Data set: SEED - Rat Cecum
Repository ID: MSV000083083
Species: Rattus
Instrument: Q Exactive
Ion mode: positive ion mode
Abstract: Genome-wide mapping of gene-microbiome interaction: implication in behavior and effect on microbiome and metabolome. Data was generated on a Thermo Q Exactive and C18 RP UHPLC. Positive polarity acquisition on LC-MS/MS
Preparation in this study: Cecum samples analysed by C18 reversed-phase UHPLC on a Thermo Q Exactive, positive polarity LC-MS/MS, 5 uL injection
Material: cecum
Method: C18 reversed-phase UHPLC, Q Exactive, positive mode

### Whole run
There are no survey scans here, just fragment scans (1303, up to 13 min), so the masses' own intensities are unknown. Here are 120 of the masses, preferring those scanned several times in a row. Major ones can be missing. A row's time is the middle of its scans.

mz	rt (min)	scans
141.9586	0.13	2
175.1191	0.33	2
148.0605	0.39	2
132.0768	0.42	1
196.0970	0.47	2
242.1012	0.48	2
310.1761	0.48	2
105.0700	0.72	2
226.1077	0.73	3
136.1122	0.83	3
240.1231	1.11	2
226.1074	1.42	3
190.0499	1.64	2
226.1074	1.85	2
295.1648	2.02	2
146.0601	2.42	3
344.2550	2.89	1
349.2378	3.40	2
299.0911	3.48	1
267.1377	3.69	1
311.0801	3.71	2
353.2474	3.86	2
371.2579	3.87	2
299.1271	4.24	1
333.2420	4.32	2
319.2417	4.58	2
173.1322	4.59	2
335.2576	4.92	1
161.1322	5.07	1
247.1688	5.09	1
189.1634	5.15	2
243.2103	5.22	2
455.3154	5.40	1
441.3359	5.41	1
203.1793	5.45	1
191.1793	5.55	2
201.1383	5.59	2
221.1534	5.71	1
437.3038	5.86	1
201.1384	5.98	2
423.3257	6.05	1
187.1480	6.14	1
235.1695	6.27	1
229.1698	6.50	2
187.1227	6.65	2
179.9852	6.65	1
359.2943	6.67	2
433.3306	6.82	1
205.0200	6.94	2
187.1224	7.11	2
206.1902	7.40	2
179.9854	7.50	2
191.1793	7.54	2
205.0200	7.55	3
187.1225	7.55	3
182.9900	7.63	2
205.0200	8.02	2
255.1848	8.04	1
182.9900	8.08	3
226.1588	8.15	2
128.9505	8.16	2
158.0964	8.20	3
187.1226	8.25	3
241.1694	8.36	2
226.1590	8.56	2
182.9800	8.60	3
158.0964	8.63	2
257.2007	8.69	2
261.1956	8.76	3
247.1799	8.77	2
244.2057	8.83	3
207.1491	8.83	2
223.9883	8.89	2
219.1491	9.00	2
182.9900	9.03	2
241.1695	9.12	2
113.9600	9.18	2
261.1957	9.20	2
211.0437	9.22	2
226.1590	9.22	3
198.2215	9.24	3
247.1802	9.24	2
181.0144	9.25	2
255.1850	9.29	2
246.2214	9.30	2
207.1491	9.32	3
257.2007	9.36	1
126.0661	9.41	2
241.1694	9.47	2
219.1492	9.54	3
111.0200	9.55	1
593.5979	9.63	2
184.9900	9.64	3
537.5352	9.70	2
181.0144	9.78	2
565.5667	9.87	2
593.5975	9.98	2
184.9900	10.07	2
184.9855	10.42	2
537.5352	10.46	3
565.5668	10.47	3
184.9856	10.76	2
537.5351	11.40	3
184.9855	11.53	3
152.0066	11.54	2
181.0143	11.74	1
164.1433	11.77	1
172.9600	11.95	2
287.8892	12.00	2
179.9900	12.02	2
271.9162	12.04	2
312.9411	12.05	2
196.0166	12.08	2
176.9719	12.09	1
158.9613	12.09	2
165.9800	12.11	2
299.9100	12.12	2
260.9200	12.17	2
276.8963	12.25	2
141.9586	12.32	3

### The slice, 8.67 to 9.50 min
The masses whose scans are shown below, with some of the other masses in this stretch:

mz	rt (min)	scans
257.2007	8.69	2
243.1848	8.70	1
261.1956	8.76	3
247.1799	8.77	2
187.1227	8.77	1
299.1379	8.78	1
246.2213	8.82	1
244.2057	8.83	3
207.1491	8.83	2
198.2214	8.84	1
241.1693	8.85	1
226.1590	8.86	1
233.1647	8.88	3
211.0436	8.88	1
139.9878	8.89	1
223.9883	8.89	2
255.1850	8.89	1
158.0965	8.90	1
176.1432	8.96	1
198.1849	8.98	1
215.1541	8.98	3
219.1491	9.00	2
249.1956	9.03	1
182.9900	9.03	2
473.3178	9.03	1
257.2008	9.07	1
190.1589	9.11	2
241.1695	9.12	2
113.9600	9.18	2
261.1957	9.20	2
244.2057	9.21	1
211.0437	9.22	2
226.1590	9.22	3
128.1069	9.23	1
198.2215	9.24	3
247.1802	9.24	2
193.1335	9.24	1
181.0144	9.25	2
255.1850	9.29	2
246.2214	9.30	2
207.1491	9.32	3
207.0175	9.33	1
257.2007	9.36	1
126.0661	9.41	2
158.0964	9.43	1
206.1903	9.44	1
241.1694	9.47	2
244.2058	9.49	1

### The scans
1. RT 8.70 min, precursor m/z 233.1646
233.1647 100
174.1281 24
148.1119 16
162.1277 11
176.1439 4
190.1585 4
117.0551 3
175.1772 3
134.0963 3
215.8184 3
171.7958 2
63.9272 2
Ion C14H21N2O+, likely [M+H]+ of C14H20N2O; structure open.
Annotated peaks: 233.1647 C14H21N2O+ precursor; 190.1585 C13H20N+ (loss of HNCO); 176.1439 C12H18N+ (loss of C2H3NO); 174.1281 C12H16N+ (loss of C2H5NO); 162.1277 C11H16N+ (loss of C3H5NO); 148.1119 C10H14N+ (loss of C4H7NO); 134.0963 C9H12N+ (loss of C5H9NO)

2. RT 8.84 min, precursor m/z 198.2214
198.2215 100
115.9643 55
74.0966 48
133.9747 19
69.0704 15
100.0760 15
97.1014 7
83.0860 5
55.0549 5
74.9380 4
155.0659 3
Ion C13H28N+, likely [M+H]+ of C13H27N; structure open.

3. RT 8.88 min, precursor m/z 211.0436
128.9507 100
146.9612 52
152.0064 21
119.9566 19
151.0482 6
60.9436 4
Likely inorganic or metal-containing ion.

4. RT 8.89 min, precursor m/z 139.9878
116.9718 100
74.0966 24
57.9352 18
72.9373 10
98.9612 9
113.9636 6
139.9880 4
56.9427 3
Likely inorganic or metal-containing ion.

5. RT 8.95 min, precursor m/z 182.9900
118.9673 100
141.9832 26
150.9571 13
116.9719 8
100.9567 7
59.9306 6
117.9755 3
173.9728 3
Likely inorganic or metal-containing ion.

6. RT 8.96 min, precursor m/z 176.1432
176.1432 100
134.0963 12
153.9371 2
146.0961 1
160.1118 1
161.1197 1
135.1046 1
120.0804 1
Composition C12H18N+; not identified further.
Annotated peaks: 176.1432 C12H18N+ precursor; 161.1197 C11H15N+•; 160.1118 C11H14N+ (loss of CH4); 146.0961 C10H12N+ (loss of C2H6); 134.0963 C9H12N+ (loss of C3H6); 120.0804 C8H10N+ (loss of C4H8)

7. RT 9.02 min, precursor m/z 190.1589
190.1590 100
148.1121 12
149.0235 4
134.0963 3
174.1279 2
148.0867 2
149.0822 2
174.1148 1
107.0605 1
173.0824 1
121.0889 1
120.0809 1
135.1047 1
Composition C13H20N+; not identified further.
Annotated peaks: 190.1590 C13H20N+ precursor; 174.1279 C12H16N+ (loss of CH4); 148.1121 C10H14N+ (loss of C3H6); 134.0963 C9H12N+ (loss of C4H8); 120.0809 C8H10N+ (loss of C5H10)

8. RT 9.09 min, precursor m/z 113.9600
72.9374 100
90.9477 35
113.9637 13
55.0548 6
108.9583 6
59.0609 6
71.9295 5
Likely inorganic or metal-containing ion.

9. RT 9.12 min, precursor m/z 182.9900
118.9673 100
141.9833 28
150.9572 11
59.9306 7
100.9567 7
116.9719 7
Likely inorganic or metal-containing ion.

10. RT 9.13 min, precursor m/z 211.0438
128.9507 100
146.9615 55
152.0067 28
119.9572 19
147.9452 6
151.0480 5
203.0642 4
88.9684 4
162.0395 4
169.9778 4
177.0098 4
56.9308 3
Likely inorganic or metal-containing ion.

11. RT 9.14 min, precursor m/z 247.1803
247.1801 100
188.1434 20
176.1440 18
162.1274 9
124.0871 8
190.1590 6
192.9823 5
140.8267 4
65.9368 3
Composition C15H23N2O+; not identified further.
Chance of each structure for C15H22N2O [M+H]+: Sophocarpine, O=C1C=CCC2C3CCCN4CCCC(CN12)C34: 18%; CC(=O)NCCCCNCC=Cc1ccccc1: 8%; not listed: 74%
Annotated peaks: 247.1801 C15H23N2O+ precursor; 190.1590 C13H20N+ (loss of C2H3NO); 188.1434 C13H18N+ (loss of C2H5NO); 176.1440 C12H18N+ (loss of C3H5NO); 162.1274 C11H16N+ (loss of C4H7NO)

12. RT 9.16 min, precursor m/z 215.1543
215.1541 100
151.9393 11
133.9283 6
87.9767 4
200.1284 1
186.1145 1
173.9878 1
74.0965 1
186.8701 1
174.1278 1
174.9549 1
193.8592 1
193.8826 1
Likely inorganic or metal-containing ion.

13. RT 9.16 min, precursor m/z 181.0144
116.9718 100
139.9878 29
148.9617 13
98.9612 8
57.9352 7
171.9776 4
Likely inorganic or metal-containing ion.

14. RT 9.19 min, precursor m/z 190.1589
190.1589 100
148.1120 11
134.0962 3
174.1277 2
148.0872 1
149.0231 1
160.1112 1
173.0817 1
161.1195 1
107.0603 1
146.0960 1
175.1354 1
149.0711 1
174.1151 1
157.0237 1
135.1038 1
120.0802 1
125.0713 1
Composition C13H20N+; not identified further. A better scan would help confirm this.
Annotated peaks: 190.1589 C13H20N+ precursor; 174.1277 C12H16N+ (loss of CH4); 160.1112 C11H14N+ (loss of C2H6); 148.1120 C10H14N+ (loss of C3H6); 146.0960 C10H12N+ (loss of C3H8); 134.0962 C9H12N+ (loss of C4H8); 120.0802 C8H10N+ (loss of C5H10)

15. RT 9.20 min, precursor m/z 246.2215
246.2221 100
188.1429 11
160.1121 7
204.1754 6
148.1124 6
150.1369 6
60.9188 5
Ion C17H28N+, likely [M+H]+ of C17H27N; structure open.
Chance of each structure for C17H27N [M+H]+: 3,4,5-trimethyl-1,7-di(propan-2-yl)-2,3-dihydroindole, Cc1cc(C(C)C)c2c(c1C)C(C)CN2C(C)C: 9%; 1,6,7-trimethyl-3,4-di(propan-2-yl)-2,3-dihydroindole, Cc1cc(C(C)C)c2c(c1C)N(C)CC2C(C)C: 6%; 4,6,7-tri(propan-2-yl)-2,3-dihydro-1H-indole, CC(C)c1cc(C(C)C)c(C(C)C)c2c1CCN2: 3%; not listed: 82%
Annotated peaks: 246.2221 C17H28N+ precursor; 204.1754 C14H22N+ (loss of C3H6); 188.1429 C13H18N+ (loss of C4H10); 160.1121 C11H14N+ (loss of C6H14); 148.1124 C10H14N+ (loss of C7H14)

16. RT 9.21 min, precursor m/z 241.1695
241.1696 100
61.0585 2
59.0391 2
Best ion formula, uncertain: C16H21N2+. A better scan would help confirm this.

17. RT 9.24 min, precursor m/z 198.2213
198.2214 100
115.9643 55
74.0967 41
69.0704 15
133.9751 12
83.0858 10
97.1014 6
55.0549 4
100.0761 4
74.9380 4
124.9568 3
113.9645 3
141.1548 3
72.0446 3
Ion C13H28N+, likely [M+H]+ of C13H27N; structure open.
Chance of each structure for C13H27N [M+H]+: CCCCNC1CCCCCCCC1 (in silico): 8%; CCN(CC)CC(C)CCC=C(C)C (in silico): 3%; not listed: 89%
Annotated peaks: 198.2214 C13H28N+ precursor; 97.1014 C7H13+; 83.0858 C6H11+; 74.0967 C4H12N+; 69.0704 C5H9+; 55.0549 C4H7+

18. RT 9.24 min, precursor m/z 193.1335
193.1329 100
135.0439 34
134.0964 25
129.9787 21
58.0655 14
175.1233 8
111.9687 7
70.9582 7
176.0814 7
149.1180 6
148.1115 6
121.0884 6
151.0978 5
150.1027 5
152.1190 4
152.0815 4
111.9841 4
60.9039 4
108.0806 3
Best ion formula, uncertain: C11H17N2O+.

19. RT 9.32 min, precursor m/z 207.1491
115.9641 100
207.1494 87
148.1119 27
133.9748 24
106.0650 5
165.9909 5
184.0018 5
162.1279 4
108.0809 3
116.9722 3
Best ion formula, uncertain: C12H19N2O+. Another ion of the same compound would help confirm this.

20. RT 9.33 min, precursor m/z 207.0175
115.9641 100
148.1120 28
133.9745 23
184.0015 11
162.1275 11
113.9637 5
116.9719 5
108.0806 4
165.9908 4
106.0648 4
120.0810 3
Likely inorganic or metal-containing ion.

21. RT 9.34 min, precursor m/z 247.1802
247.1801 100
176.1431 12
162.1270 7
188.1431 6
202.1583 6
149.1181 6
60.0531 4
Composition C15H23N2O+; not identified further.
Annotated peaks: 247.1801 C15H23N2O+ precursor; 202.1583 C14H20N+ (loss of CH3NO); 188.1431 C13H18N+ (loss of C2H5NO); 176.1431 C12H18N+ (loss of C3H5NO); 162.1270 C11H16N+ (loss of C4H7NO)

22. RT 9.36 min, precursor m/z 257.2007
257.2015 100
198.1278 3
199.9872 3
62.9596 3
Best ion formula, uncertain: C17H25N2+.

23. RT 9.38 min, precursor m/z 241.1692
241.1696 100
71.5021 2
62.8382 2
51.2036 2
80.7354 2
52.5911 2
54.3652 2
Best ion formula, uncertain: C16H21N2+. A better scan would help confirm this.

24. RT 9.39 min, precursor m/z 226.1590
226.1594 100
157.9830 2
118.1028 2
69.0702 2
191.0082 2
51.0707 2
Best ion formula, uncertain: C16H20N+. A better scan would help confirm this.

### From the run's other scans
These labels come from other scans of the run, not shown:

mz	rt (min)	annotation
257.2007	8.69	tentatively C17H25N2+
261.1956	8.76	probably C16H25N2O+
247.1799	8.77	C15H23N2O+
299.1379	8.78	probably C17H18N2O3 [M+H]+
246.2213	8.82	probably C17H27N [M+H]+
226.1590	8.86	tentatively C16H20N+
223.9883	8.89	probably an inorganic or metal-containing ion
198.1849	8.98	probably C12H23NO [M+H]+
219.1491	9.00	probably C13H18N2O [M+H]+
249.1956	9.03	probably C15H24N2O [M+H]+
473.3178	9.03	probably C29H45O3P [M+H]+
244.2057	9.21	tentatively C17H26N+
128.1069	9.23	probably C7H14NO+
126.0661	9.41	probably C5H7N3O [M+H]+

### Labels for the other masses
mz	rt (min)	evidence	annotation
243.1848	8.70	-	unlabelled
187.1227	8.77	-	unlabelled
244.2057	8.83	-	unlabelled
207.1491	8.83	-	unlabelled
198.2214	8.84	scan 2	probably C13H27N [M+H]+
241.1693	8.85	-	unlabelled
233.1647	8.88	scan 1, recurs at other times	probably C14H20N2O [M+H]+ (perhaps background, or a peak's tail)
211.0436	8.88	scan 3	probably an inorganic or metal-containing ion
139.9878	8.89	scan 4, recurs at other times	probably an inorganic or metal-containing ion (perhaps background, or a peak's tail)
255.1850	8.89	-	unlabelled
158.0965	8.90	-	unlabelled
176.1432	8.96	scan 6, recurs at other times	C12H18N+ (perhaps background, or a peak's tail)
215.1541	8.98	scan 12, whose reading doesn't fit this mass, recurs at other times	unlabelled (perhaps background, or a peak's tail)
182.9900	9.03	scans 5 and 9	probably an inorganic or metal-containing ion
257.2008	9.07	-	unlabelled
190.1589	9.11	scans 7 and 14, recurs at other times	C13H20N+ (perhaps background, or a peak's tail)
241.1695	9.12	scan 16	tentatively C16H21N2+
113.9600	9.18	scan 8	probably an inorganic or metal-containing ion
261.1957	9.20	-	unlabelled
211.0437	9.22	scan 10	probably an inorganic or metal-containing ion
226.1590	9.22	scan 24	tentatively C16H20N+
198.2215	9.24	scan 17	probably C13H27N [M+H]+
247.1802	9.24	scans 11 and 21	C15H23N2O+
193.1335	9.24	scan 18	tentatively C11H17N2O+
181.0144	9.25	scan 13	probably an inorganic or metal-containing ion
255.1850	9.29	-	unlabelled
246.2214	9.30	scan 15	probably C17H27N [M+H]+
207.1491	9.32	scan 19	tentatively C12H19N2O+
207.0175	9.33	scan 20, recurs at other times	probably an inorganic or metal-containing ion (perhaps background, or a peak's tail)
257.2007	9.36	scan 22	tentatively C17H25N2+
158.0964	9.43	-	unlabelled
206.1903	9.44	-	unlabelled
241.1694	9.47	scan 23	tentatively C16H21N2+
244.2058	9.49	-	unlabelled